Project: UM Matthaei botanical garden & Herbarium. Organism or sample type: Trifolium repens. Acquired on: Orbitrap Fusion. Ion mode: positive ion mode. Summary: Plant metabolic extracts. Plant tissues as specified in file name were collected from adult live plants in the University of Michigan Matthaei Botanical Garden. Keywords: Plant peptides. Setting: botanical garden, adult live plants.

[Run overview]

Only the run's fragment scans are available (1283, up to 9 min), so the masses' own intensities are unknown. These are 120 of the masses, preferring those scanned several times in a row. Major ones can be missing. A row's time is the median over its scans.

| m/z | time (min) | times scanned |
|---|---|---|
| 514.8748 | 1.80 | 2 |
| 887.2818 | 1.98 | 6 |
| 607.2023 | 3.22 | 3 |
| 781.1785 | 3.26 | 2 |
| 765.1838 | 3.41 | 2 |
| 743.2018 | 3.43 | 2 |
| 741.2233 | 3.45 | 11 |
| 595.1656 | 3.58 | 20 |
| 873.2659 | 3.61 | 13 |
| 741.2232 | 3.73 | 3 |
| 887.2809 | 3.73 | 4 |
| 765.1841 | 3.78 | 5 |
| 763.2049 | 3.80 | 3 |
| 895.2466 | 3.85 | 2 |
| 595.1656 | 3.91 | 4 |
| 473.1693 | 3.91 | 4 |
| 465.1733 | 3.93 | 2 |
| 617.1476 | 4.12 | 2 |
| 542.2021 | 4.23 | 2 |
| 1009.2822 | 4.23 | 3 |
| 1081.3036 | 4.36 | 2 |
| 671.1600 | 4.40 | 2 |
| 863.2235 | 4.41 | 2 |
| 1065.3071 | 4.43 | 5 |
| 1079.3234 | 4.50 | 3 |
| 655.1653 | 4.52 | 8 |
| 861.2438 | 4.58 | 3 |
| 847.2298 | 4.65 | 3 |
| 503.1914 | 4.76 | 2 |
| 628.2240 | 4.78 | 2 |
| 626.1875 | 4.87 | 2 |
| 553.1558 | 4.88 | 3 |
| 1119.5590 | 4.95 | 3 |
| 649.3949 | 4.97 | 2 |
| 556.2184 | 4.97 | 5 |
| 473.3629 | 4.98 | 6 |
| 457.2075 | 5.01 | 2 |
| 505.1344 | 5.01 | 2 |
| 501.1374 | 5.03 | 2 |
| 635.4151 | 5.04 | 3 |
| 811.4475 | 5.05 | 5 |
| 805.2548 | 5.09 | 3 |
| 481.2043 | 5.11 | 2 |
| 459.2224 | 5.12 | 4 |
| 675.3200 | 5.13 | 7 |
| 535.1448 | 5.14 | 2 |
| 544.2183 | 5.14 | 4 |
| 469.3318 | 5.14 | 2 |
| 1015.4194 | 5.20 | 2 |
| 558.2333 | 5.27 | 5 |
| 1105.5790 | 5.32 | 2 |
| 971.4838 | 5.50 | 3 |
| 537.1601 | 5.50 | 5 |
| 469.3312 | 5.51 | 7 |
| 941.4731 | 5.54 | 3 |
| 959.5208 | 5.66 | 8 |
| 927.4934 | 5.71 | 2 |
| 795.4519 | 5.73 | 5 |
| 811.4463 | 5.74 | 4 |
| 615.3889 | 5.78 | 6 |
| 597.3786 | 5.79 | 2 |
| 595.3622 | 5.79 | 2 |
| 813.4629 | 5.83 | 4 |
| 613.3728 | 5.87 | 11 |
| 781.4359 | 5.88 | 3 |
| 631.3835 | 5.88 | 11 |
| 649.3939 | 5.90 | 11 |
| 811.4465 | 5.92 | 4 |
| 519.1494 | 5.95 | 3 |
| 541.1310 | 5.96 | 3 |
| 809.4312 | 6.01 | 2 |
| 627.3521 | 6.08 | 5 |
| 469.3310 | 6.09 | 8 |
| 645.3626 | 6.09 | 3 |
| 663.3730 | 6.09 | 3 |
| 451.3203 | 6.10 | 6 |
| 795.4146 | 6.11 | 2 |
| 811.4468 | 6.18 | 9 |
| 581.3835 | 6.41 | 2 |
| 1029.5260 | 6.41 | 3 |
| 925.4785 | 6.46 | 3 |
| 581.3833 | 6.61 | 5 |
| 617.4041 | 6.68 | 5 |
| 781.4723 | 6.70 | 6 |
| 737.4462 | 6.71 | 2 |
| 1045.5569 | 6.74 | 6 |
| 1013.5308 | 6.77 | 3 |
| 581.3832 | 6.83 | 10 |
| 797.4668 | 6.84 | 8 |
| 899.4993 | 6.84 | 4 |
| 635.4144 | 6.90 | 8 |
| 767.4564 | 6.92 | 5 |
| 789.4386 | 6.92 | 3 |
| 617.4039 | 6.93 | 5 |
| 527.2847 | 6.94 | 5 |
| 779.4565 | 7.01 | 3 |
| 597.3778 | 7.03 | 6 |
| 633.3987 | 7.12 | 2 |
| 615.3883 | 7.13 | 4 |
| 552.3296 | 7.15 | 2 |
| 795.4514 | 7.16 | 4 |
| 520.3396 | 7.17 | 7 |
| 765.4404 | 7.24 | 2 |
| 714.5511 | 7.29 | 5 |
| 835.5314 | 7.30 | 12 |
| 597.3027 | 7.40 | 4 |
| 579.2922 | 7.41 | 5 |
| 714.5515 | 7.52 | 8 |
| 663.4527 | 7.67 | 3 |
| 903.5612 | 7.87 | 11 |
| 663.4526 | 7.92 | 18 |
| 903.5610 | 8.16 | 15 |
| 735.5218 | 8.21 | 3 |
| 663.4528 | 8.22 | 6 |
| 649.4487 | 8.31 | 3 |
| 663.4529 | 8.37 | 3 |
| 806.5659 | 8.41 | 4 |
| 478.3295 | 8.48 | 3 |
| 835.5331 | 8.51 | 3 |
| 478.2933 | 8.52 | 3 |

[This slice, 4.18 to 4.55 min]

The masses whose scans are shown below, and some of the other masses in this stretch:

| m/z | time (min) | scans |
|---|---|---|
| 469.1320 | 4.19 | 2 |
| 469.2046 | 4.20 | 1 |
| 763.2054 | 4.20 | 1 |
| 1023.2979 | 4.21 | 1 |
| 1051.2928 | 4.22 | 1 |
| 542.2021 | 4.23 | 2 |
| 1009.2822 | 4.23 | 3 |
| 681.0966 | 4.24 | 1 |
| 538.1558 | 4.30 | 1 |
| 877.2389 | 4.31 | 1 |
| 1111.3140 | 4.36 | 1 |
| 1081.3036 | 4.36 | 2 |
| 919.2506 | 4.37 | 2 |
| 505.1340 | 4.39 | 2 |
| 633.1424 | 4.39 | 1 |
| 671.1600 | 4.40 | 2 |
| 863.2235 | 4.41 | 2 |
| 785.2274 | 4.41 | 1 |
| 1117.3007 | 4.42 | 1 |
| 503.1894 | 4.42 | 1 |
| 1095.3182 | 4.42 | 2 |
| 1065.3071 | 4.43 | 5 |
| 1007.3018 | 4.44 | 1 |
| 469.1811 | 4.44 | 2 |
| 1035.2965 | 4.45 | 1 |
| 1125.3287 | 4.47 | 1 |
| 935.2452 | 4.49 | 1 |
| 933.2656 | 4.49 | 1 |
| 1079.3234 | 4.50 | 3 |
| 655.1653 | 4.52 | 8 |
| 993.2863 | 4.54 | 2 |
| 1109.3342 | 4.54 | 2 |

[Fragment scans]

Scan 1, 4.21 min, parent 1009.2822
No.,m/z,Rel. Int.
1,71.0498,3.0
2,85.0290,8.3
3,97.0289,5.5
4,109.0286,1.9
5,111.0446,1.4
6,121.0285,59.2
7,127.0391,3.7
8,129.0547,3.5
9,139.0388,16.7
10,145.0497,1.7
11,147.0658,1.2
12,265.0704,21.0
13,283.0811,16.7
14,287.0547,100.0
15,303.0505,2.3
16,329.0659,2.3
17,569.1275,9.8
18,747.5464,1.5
Likely formula C45H52O26 ([M+H]+, ion C45H53O26+). Class: Flavonoids.
Assigned peaks: 85.0290 = C4H5O2+ | 97.0289 = C5H5O2+ | 121.0285 = C7H5O2+ | 139.0388 = C7H7O3+ | 265.0704 = C13H13O6+ | 283.0811 = C13H15O7+ | 287.0547 = C15H11O6+ | 569.1275 = C28H25O13+

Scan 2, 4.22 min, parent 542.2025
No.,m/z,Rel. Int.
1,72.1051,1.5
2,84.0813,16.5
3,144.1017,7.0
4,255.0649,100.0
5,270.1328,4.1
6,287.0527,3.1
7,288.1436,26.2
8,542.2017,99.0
Composition C28H32NO10+; not identified further. Class: Isoflavonoids.
Assigned peaks: 84.0813 = C5H10N+ | 144.1017 = C7H14NO2+ | 255.0649 = C15H11O4+ | 270.1328 = C13H20NO5+ | 288.1436 = C13H22NO6+ | 542.2017 = C28H32NO10+ (precursor)

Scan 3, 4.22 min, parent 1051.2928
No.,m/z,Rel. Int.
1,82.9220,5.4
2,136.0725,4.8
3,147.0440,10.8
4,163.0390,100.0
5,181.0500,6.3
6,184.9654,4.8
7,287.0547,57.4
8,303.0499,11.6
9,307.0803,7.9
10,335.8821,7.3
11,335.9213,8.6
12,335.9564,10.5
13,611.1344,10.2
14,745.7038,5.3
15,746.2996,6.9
Likely formula C47H54O27 ([M+H]+, ion C47H55O27+). Class: Flavonoids.
Assigned peaks: 147.0440 = C9H7O2+ | 163.0390 = C9H7O3+ | 181.0500 = C9H9O4+ | 287.0547 = C15H11O6+ | 303.0499 = C15H11O7+ | 307.0803 = C15H15O7+

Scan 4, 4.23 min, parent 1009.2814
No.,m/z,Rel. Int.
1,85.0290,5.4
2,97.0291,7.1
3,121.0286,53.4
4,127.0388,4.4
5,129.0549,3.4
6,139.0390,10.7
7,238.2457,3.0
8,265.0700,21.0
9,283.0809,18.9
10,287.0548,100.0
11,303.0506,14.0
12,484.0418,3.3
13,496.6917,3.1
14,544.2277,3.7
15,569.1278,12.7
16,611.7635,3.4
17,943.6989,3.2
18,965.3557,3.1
Likely formula C45H52O26 ([M+H]+, ion C45H53O26+). Class: Flavonoids.
Assigned peaks: 85.0290 = C4H5O2+ | 97.0291 = C5H5O2+ | 121.0286 = C7H5O2+ | 127.0388 = C6H7O3+ | 139.0390 = C7H7O3+ | 265.0700 = C13H13O6+ | 283.0809 = C13H15O7+ | 287.0548 = C15H11O6+ | 303.0506 = C15H11O7+ | 569.1278 = C28H25O13+

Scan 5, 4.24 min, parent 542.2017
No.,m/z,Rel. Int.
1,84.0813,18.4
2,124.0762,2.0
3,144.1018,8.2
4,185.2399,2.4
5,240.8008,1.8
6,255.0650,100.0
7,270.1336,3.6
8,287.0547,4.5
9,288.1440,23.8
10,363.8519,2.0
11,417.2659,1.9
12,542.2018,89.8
Composition C28H32NO10+; not identified further. Class: Isoflavonoids.
Assigned peaks: 84.0813 = C5H10N+ | 144.1018 = C7H14NO2+ | 255.0650 = C15H11O4+ | 287.0547 = C15H11O6+ | 288.1440 = C13H22NO6+ | 542.2018 = C28H32NO10+ (precursor)

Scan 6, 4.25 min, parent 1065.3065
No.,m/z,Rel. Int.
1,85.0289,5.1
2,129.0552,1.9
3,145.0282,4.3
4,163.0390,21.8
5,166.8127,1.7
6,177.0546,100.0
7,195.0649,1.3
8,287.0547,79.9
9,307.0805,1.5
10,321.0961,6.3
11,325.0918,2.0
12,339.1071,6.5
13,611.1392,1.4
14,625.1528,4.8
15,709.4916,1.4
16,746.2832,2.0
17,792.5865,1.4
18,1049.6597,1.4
Likely formula C48H56O27 ([M+H]+, ion C48H57O27+). Class: Flavonoids.
Assigned peaks: 85.0289 = C4H5O2+ | 145.0282 = C9H5O2+ | 163.0390 = C9H7O3+ | 177.0546 = C10H9O3+ | 287.0547 = C15H11O6+ | 321.0961 = C16H17O7+ | 339.1071 = C16H19O8+ | 625.1528 = C31H29O14+

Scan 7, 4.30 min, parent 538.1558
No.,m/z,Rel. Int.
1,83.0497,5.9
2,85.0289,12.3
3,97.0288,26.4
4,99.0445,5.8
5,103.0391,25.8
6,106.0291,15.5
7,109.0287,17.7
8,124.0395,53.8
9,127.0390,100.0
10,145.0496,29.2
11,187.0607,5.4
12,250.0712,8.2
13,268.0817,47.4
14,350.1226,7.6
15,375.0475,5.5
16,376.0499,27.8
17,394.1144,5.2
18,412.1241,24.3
Composition C24H28NO13+; not identified further. Class: Saccharolipids.
Assigned peaks: 83.0497 = C5H7O+ | 85.0289 = C4H5O2+ | 97.0288 = C5H5O2+ | 99.0445 = C5H7O2+ | 103.0391 = C4H7O3+ | 106.0291 = C6H4NO+ | 109.0287 = C6H5O2+ | 124.0395 = C6H6NO2+ | 127.0390 = C6H7O3+ | 145.0496 = C6H9O4+ | 187.0607 = C8H11O5+ | 250.0712 = C12H12NO5+ | 268.0817 = C12H14NO6+ | 350.1226 = C17H20NO7+ | 376.0499 = C13H14NO12+ | 394.1144 = C18H20NO9+ | 412.1241 = C18H22NO10+

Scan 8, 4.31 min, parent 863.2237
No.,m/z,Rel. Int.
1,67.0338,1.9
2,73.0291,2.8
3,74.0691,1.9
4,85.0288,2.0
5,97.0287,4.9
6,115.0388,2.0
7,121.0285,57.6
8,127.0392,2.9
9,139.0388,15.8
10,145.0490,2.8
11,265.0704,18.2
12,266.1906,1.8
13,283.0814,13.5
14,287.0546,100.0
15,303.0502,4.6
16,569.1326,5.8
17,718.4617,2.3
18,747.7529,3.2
Likely formula C39H42O22 ([M+H]+, ion C39H43O22+).
Ranked candidates for C39H42O22 [M+H]+: O=C(OCC1OC(Oc2cc(O)c3c(=O)c(OC4OC(CO)C(O)C(O)C4OC4OCC(O)C(O)C4O)c(-c4ccc(O)cc4)oc3c2)C(O)C(O)C1O)c1ccc(O)cc1 (in silico), p=19% | O=C(OCC1OC(OCC2OC(Oc3cc4c(O)cc(=O)cc-4oc3-c3ccc(O)c(O)c3)C(OC3OCC(O)C(O)C3O)C(O)C2O)C(O)C(O)C1O)c1ccc(O)cc1, p=4% | O=C(OCC1OC(Oc2cc(O)c3c(=O)c(OC4OC(COC5OCC(O)C(O)C5O)C(O)C(O)C4O)c(-c4ccc(O)cc4)oc3c2)C(O)C(O)C1O)c1ccc(O)cc1 (in silico), p=3% | not listed, p=74%
Assigned peaks: 97.0287 = C5H5O2+ | 121.0285 = C7H5O2+ | 139.0388 = C7H7O3+ | 265.0704 = C13H13O6+ | 283.0814 = C13H15O7+ | 287.0546 = C15H11O6+ | 303.0502 = C15H11O7+

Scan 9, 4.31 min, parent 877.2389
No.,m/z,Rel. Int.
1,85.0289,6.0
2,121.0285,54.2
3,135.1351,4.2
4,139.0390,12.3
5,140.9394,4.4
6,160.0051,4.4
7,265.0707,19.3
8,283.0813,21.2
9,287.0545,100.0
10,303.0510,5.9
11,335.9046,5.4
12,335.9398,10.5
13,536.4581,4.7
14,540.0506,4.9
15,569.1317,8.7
Likely formula C40H44O22 ([M+H]+, ion C40H45O22+). Class: Flavonoids.
Ranked candidates for C40H44O22 [M+H]+: CC1OC(Oc2ccc(-c3oc4cc(OC5OC(CO)C(O)C(O)C5O)cc(O)c4c(=O)c3OC3OC(CO)C(OC(=O)c4ccc(O)cc4)C(O)C3O)cc2)C(O)C(O)C1O (in silico), p=7% | CC1OC(Oc2cc(OC3OC(CO)C(O)C(O)C3O)cc3oc(-c4ccc(O)cc4)c(OC4OC(CO)C(OC(=O)c5ccc(O)cc5)C(O)C4O)c(=O)c23)C(O)C(O)C1O (in silico), p=3% | not listed, p=90%
Assigned peaks: 85.0289 = C4H5O2+ | 121.0285 = C7H5O2+ | 139.0390 = C7H7O3+ | 265.0707 = C13H13O6+ | 283.0813 = C13H15O7+ | 287.0545 = C15H11O6+ | 303.0510 = C15H11O7+ | 569.1317 = C28H25O13+

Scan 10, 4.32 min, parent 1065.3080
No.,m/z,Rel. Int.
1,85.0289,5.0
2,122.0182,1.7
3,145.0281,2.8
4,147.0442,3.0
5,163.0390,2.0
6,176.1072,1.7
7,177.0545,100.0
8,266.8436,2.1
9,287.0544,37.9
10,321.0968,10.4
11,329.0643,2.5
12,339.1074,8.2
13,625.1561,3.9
Likely formula C48H56O27 ([M+H]+, ion C48H57O27+).
Assigned peaks: 85.0289 = C4H5O2+ | 177.0545 = C10H9O3+ | 287.0544 = C15H11O6+ | 321.0968 = C16H17O7+ | 339.1074 = C16H19O8+

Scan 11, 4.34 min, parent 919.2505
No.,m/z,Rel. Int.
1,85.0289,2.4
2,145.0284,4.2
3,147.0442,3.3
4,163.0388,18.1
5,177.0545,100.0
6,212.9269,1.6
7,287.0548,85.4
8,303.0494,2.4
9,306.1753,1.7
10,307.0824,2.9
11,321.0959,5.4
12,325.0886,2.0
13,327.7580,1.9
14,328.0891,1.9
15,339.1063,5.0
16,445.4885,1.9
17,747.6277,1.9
Composition C42H47O23+; not identified further. Class: Flavonoids.
Assigned peaks: 145.0284 = C9H5O2+ | 163.0388 = C9H7O3+ | 177.0545 = C10H9O3+ | 287.0548 = C15H11O6+ | 321.0959 = C16H17O7+ | 339.1063 = C16H19O8+

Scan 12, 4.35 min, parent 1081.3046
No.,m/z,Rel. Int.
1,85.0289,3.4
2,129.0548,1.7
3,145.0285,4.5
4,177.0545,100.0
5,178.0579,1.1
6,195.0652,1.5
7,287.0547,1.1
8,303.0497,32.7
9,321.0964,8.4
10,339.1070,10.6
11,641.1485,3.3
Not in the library, but it fragments like Camelliquercetiside A (CC1OC(OCC2OC(Oc3c(-c4ccc(O)c(O)c4)oc4cc(O)cc(O)c4c3=O)C(OC(=O)C=Cc3ccc(O)cc3)C(OC3OCC(O)C(O)C3O)C2O)C(O)C(OC2OC(CO)C(O)C(O)C2O)C1O) offset by +30.0106 = +CH2O. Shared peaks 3, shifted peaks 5. Ion C48H57O28+, neutral C48H56O28. Treat the relationship as a lead only.
Assigned peaks: 85.0289 = C4H5O2+ | 129.0548 = C6H9O3+ | 177.0545 = C10H9O3+ | 195.0652 = C10H11O4+ | 303.0497 = C15H11O7+ | 321.0964 = C16H17O7+ | 339.1070 = C16H19O8+

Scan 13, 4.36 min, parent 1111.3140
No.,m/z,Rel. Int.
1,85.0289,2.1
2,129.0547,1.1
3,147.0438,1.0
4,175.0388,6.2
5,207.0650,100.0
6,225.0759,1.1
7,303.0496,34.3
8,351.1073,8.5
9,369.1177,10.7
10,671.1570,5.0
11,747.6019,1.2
Likely formula C49H58O29 ([M+H]+, ion C49H59O29+). Class: Flavonoids. A better scan would help confirm this.
Assigned peaks: 175.0388 = C10H7O3+ | 207.0650 = C11H11O4+ | 303.0496 = C15H11O7+ | 351.1073 = C17H19O8+ | 369.1177 = C17H21O9+

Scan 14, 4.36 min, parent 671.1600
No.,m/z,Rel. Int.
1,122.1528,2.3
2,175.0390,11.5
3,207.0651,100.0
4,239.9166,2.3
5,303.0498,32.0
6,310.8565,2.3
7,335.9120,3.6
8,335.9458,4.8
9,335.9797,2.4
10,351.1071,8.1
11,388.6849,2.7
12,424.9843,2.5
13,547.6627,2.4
[M+H]+ of C32H30O16; a weak lead is COc1cc(C=CC(=O)OCC2OC(Oc3c(-c4ccc(O)c(O)c4)oc4cc(O)cc(O)c4c3=O)C(O)C(O)C2O)cc(OC)c1O or something close to it.
Ranked candidates for C32H30O16 [M+H]+: COc1cc(C=CC(=O)OCC2OC(Oc3c(-c4ccc(O)c(O)c4)oc4cc(O)cc(O)c4c3=O)C(O)C(O)C2O)cc(OC)c1O, p=14% | COc1cc(C=CC(=O)OCC2OC(Oc3cc(O)c4c(=O)c(O)c(-c5ccc(O)c(O)c5)oc4c3)C(O)C(O)C2O)cc(OC)c1O (in silico), p=7% | COc1cc(C=CC(=O)OCC2OC(Oc3cc4oc(-c5ccc(O)c(O)c5)cc(=O)c4c(O)c3O)C(O)C(O)C2O)cc(OC)c1O (in silico), p=4% | not listed, p=75%
Assigned peaks: 175.0390 = C10H7O3+ | 207.0651 = C11H11O4+ | 303.0498 = C15H11O7+ | 351.1071 = C17H19O8+

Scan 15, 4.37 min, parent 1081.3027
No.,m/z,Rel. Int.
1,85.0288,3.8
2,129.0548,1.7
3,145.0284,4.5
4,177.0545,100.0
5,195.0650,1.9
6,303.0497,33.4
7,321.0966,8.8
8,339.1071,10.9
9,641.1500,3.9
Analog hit: Camelliquercetiside A | CC1OC(OCC2OC(Oc3c(-c4ccc(O)c(O)c4)oc4cc(O)cc(O)c4c3=O)C(OC(=O)C=Cc3ccc(O)cc3)C(OC3OCC(O)C(O)C3O)C2O)C(O)C(OC2OC(CO)C(O)C(O)C2O)C1O | [M+H]+ | delta +30.0106 | +CH2O. (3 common, 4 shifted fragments) Ion C48H57O28+, neutral C48H56O28. The scaffold is a hypothesis.
Assigned peaks: 85.0288 = C4H5O2+ | 129.0548 = C6H9O3+ | 177.0545 = C10H9O3+ | 195.0650 = C10H11O4+ | 303.0497 = C15H11O7+ | 321.0966 = C16H17O7+ | 339.1071 = C16H19O8+

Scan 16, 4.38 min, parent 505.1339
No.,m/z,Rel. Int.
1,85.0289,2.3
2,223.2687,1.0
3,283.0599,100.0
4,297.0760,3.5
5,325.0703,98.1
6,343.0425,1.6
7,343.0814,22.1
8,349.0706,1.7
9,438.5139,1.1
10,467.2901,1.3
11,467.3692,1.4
Likely formula C24H24O12 ([M+H]+, ion C24H25O12+).
Ranked candidates for C24H24O12 [M+H]+: O=C(O)CCc1cc(Oc2ccc3ccc(=O)oc3c2)c(OC2OC(CO)C(O)C(O)C2O)cc1O, p=13% | not listed, p=87%
Assigned peaks: 283.0599 = C16H11O5+ | 325.0703 = C18H13O6+ | 343.0814 = C18H15O7+

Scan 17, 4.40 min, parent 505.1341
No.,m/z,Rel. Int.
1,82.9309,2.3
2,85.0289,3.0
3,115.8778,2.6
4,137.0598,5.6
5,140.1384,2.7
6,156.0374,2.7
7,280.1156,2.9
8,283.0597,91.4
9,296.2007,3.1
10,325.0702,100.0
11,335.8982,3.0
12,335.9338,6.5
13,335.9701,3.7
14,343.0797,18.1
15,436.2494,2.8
Likely formula C24H24O12 ([M+H]+, ion C24H25O12+).
Ranked candidates for C24H24O12 [M+H]+: O=C(O)CCc1cc(Oc2ccc3ccc(=O)oc3c2)c(OC2OC(CO)C(O)C(O)C2O)cc1O, p=13% | not listed, p=87%
Assigned peaks: 137.0598 = C8H9O2+ | 283.0597 = C16H11O5+ | 325.0702 = C18H13O6+

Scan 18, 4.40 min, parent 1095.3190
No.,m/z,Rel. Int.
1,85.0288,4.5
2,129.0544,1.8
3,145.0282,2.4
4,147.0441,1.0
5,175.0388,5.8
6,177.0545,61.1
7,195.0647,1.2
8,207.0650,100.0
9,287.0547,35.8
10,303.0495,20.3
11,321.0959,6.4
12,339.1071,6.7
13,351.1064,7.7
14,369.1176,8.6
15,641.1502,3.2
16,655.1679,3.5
Likely formula C49H58O28 ([M+H]+, ion C49H59O28+). Class: Flavonoids.
Assigned peaks: 85.0288 = C4H5O2+ | 175.0388 = C10H7O3+ | 177.0545 = C10H9O3+ | 207.0650 = C11H11O4+ | 287.0547 = C15H11O6+ | 303.0495 = C15H11O7+ | 321.0959 = C16H17O7+ | 339.1071 = C16H19O8+ | 351.1064 = C17H19O8+ | 369.1176 = C17H21O9+

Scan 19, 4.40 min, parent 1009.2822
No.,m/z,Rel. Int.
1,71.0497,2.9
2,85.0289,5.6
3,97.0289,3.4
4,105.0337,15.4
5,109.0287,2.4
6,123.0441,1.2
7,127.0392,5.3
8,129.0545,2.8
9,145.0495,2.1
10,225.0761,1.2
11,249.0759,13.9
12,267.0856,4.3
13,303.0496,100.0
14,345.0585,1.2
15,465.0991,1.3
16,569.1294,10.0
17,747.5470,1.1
Likely formula C45H52O26 ([M+H]+, ion C45H53O26+). Class: Flavonoids.
Assigned peaks: 85.0289 = C4H5O2+ | 105.0337 = C7H5O+ | 127.0392 = C6H7O3+ | 249.0759 = C13H13O5+ | 267.0856 = C13H15O6+ | 303.0496 = C15H11O7+ | 569.1294 = C28H25O13+

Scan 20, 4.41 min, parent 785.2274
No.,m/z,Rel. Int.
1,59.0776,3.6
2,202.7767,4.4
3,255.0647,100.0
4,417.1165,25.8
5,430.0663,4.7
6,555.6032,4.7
Best ion formula, uncertain: C38H41O18+. Class: Isoflavonoids.
Assigned peaks: 255.0647 = C15H11O4+ | 417.1165 = C21H21O9+

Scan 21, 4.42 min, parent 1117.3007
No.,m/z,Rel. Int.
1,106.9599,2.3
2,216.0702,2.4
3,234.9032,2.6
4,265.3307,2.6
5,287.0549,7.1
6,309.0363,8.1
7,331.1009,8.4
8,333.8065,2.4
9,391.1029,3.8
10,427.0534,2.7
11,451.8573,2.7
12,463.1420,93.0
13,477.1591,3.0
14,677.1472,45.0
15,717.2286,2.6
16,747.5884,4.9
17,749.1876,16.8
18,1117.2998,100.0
Elutes with scan 18, and together they fit one molecule, C49H58O28, as [M+H]+ there and [M+Na]+ here. That would make the ion C49H58NaO28+.
Ranked candidates for C49H58O28 [M+Na]+: COc1cc(C=CC(=O)OCC2OC(Oc3cc(O)c4c(=O)c(OC5OC(COC6OC(C)C(O)C(O)C6O)C(OC6OC(CO)C(O)C(O)C6O)C(O)C5O)c(-c5ccc(O)cc5)oc4c3)C(O)C(O)C2O)ccc1O, p=14% | COc1cc(C=CC(=O)OC2C(OC3C(Oc4cc(O)c5c(=O)c(OC6OC(COC7OC(C)C(O)C(O)C7O)C(O)C(O)C6O)c(-c6ccc(O)cc6)oc5c4)OC(CO)C(O)C3O)OC(CO)C(O)C2O)ccc1O, p=4% | COc1cc(C=CC(=O)OC2C(Oc3cc(O)c4c(=O)c(OC5OC(COC6OC(C)C(O)C(O)C6O)C(OC6OC(CO)C(O)C(O)C6O)C(O)C5O)c(-c5ccc(O)cc5)oc4c3)OC(CO)C(O)C2O)ccc1O, p=3% | COc1cc(C=CC(=O)OC2C(O)C(CO)OC(Oc3cc(O)c4c(=O)c(OC5OC(COC6OC(C)C(O)C(O)C6O)C(OC6OC(CO)C(O)C(O)C6O)C(O)C5O)c(-c5ccc(O)cc5)oc4c3)C2O)ccc1O, p=3% | not listed, p=76%
Assigned peaks: 287.0549 = C15H11O6+ | 309.0363 = C15H10NaO6+ | 331.1009 = C12H20NaO9+ | 391.1029 = C19H19O9+ | 463.1420 = C17H28NaO13+ | 677.1472 = C32H30NaO15+ | 1117.2998 = C49H58NaO28+ (precursor)

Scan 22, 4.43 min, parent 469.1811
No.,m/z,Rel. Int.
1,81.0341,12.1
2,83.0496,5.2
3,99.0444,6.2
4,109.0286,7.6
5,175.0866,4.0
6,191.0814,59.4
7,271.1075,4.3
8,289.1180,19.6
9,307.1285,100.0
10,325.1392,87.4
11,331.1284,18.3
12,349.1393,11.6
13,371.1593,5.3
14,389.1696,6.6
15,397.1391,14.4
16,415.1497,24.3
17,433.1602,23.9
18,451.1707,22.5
Best ion formula, uncertain: C21H29N2O10+.
Assigned peaks: 81.0341 = C5H5O+ | 83.0496 = C5H7O+ | 99.0444 = C5H7O2+ | 109.0286 = C6H5O2+ | 191.0814 = C10H11N2O2+ | 271.1075 = C15H15N2O3+ | 289.1180 = C15H17N2O4+ | 307.1285 = C15H19N2O5+ | 325.1392 = C15H21N2O6+ | 331.1284 = C17H19N2O5+ | 349.1393 = C17H21N2O6+ | 371.1593 = C20H23N2O5+ | 389.1696 = C20H25N2O6+ (CH4O4 lost) | 397.1391 = C21H21N2O6+ | 415.1497 = C21H23N2O7+ (3 H2O lost) | 433.1602 = C21H25N2O8+ (2 H2O lost) | 451.1707 = C21H27N2O9+ (H2O lost)

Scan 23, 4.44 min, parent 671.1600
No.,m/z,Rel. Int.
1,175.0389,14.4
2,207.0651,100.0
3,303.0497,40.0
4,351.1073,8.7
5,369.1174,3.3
[M+H]+ of C32H30O16; a weak lead is COc1cc(C=CC(=O)OCC2OC(Oc3c(-c4ccc(O)c(O)c4)oc4cc(O)cc(O)c4c3=O)C(O)C(O)C2O)cc(OC)c1O or something close to it. Class: Flavonoids.
Ranked candidates for C32H30O16 [M+H]+: COc1cc(C=CC(=O)OCC2OC(Oc3c(-c4ccc(O)c(O)c4)oc4cc(O)cc(O)c4c3=O)C(O)C(O)C2O)cc(OC)c1O, p=15% | COc1cc(C=CC(=O)OCC2OC(Oc3cc(O)c4c(=O)c(O)c(-c5ccc(O)c(O)c5)oc4c3)C(O)C(O)C2O)cc(OC)c1O (in silico), p=7% | COc1cc(C=CC(=O)OCC2OC(Oc3cc4oc(-c5ccc(O)c(O)c5)cc(=O)c4c(O)c3O)C(O)C(O)C2O)cc(OC)c1O (in silico), p=4% | not listed, p=74%
Assigned peaks: 175.0389 = C10H7O3+ | 207.0651 = C11H11O4+ | 303.0497 = C15H11O7+ | 351.1073 = C17H19O8+

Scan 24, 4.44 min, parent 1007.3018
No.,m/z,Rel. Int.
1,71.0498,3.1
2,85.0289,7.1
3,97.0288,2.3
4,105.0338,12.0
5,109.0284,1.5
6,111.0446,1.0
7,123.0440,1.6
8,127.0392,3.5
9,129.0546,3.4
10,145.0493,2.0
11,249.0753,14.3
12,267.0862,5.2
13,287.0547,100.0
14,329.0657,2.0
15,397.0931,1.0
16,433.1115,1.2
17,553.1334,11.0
Likely formula C46H54O25 ([M+H]+, ion C46H55O25+).
Assigned peaks: 85.0289 = C4H5O2+ | 105.0338 = C7H5O+ | 249.0753 = C13H13O5+ | 267.0862 = C13H15O6+ | 287.0547 = C15H11O6+

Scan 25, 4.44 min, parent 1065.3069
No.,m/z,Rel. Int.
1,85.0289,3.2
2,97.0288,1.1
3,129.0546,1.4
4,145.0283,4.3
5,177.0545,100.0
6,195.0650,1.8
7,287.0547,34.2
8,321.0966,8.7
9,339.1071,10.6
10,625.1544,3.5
Likely formula C48H56O27 ([M+H]+, ion C48H57O27+). Class: Flavonoids.
Assigned peaks: 145.0283 = C9H5O2+ | 177.0545 = C10H9O3+ | 287.0547 = C15H11O6+ | 321.0966 = C16H17O7+ | 339.1071 = C16H19O8+

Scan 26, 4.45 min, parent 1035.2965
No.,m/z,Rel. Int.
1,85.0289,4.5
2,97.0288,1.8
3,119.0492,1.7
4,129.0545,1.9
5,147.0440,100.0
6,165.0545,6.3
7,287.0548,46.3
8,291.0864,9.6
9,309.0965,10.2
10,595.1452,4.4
[M+H]+ of C47H54O26; a weak lead is CC1OC(OCC2OC(Oc3c(-c4ccc(O)cc4)oc4cc(O)cc(O)c4c3=O)C(OC(=O)C=Cc3ccc(O)cc3)C(OC3OCC(O)C(O)C3O)C2O)C(O)C(OC2OC(CO)C(O)C(O)C2O)C1O or something close to it. Class: Flavonoids.
Ranked candidates for C47H54O26 [M+H]+: CC1OC(OCC2OC(Oc3c(-c4ccc(O)cc4)oc4cc(O)cc(O)c4c3=O)C(OC(=O)C=Cc3ccc(O)cc3)C(OC3OCC(O)C(O)C3O)C2O)C(O)C(OC2OC(CO)C(O)C(O)C2O)C1O, p=40% | CC1OC(OCC2OC(Oc3c(-c4ccc(O)cc4)oc4cc(O)cc(O)c4c3=O)C(OC(=O)C=Cc3ccc(O)cc3)C(OC3OC(CO)C(O)C(O)C3O)C2O)C(O)C(OC2OCC(O)C(O)C2O)C1O (in silico), p=4% | not listed, p=56%
Assigned peaks: 85.0289 = C4H5O2+ | 147.0440 = C9H7O2+ | 165.0545 = C9H9O3+ | 287.0548 = C15H11O6+ | 291.0864 = C15H15O6+ | 309.0965 = C15H17O7+ | 595.1452 = C30H27O13+

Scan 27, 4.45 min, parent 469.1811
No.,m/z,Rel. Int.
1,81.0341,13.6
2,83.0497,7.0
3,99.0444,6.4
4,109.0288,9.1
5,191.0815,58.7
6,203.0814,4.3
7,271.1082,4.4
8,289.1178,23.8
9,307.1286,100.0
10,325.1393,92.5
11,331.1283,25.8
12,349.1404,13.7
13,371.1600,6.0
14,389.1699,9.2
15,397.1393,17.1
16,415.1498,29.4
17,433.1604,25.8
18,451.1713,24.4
Best ion formula, uncertain: C21H29N2O10+.
Assigned peaks: 81.0341 = C5H5O+ | 83.0497 = C5H7O+ | 99.0444 = C5H7O2+ | 109.0288 = C6H5O2+ | 191.0815 = C10H11N2O2+ | 203.0814 = C11H11N2O2+ | 271.1082 = C15H15N2O3+ | 289.1178 = C15H17N2O4+ | 307.1286 = C15H19N2O5+ | 325.1393 = C15H21N2O6+ | 331.1283 = C17H19N2O5+ | 349.1404 = C17H21N2O6+ | 371.1600 = C20H23N2O5+ | 389.1699 = C20H25N2O6+ (CH4O4 lost) | 397.1393 = C21H21N2O6+ | 415.1498 = C21H23N2O7+ (3 H2O lost) | 433.1604 = C21H25N2O8+ (2 H2O lost) | 451.1713 = C21H27N2O9+ (H2O lost)

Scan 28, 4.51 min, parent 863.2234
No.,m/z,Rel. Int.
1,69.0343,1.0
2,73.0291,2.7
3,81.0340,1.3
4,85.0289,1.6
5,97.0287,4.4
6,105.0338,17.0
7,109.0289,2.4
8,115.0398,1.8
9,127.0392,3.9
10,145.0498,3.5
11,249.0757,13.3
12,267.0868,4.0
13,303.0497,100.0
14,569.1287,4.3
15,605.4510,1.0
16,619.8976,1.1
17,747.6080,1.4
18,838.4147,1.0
Likely formula C39H42O22 ([M+H]+, ion C39H43O22+). Class: Flavonoids.
Ranked candidates for C39H42O22 [M+H]+: O=C(OCC1OC(Oc2cc(O)c3c(=O)c(OC4OC(CO)C(O)C(O)C4OC4OCC(O)C(O)C4O)c(-c4ccc(O)c(O)c4)oc3c2)C(O)C(O)C1O)c1ccccc1 (in silico), p=12% | O=C(OCC1OC(Oc2cc(O)c3c(=O)c(OC4OC(COC5OCC(O)C(O)C5O)C(O)C(O)C4O)c(-c4ccc(O)c(O)c4)oc3c2)C(O)C(O)C1O)c1ccccc1 (in silico), p=7% | O=C(OCC1OC(Oc2cc(-c3oc4cc(O)cc(O)c4c(=O)c3OC3OC(CO)C(O)C(O)C3OC3OCC(O)C(O)C3O)ccc2O)C(O)C(O)C1O)c1ccccc1 (in silico), p=4% | not listed, p=77%
Assigned peaks: 97.0287 = C5H5O2+ | 105.0338 = C7H5O+ | 249.0757 = C13H13O5+ | 303.0497 = C15H11O7+ | 569.1287 = C28H25O13+

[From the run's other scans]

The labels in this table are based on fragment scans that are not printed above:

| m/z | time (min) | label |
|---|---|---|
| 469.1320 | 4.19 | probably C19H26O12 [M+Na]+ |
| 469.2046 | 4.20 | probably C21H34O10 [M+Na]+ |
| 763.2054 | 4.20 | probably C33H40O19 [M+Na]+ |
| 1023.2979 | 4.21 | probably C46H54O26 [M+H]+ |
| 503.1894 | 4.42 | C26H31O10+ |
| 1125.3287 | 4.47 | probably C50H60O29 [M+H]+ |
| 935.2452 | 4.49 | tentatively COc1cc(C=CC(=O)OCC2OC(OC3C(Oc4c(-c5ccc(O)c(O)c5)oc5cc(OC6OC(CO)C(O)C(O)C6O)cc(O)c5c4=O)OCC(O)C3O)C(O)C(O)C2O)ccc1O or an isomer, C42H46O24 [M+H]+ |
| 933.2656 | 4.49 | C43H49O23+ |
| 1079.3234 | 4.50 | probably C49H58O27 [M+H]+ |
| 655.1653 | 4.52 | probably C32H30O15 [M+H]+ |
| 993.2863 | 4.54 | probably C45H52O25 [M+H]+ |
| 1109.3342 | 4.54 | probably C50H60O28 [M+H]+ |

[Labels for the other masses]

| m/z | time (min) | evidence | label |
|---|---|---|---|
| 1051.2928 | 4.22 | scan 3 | probably C47H54O27 [M+H]+ |
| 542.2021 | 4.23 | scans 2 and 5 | C28H32NO10+ |
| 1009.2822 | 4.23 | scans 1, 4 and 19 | probably C45H52O26 [M+H]+ |
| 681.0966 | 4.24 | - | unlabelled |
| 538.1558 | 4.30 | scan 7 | C24H28NO13+ |
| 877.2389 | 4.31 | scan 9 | probably C40H44O22 [M+H]+ |
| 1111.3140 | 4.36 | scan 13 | probably C49H58O29 [M+H]+ |
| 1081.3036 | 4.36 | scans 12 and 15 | probably C48H56O28 [M+H]+ |
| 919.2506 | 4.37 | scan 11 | C42H47O23+ |
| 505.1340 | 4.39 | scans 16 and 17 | probably C24H24O12 [M+H]+ |
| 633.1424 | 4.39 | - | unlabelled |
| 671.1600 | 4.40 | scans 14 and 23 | tentatively COc1cc(C=CC(=O)OCC2OC(Oc3c(-c4ccc(O)c(O)c4)oc4cc(O)cc(O)c4c3=O)C(O)C(O)C2O)cc(OC)c1O or an isomer, C32H30O16 [M+H]+ |
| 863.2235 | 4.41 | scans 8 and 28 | probably C39H42O22 [M+H]+ |
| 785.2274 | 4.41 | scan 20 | tentatively C38H41O18+ |
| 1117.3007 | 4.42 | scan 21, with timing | probably [M+Na]+ of the molecule that gives 1095.3182 (C49H58O28) |
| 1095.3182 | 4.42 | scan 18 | probably C49H58O28 [M+H]+ |
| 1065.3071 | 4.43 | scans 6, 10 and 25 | probably C48H56O27 [M+H]+ |
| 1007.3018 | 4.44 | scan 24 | probably C46H54O25 [M+H]+ |
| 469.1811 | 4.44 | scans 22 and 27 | tentatively C21H29N2O10+ |
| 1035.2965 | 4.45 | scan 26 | tentatively CC1OC(OCC2OC(Oc3c(-c4ccc(O)cc4)oc4cc(O)cc(O)c4c3=O)C(OC(=O)C=Cc3ccc(O)cc3)C(OC3OCC(O)C(O)C3O)C2O)C(O)C(OC2OC(CO)C(O)C(O)C2O)C1O or an isomer, C47H54O26 [M+H]+ |

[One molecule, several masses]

- At 4.42 min, 2 masses probably come from one molecule, C49H58O28: 1095.3182 [M+H]+ and 1117.3007 [M+Na]+.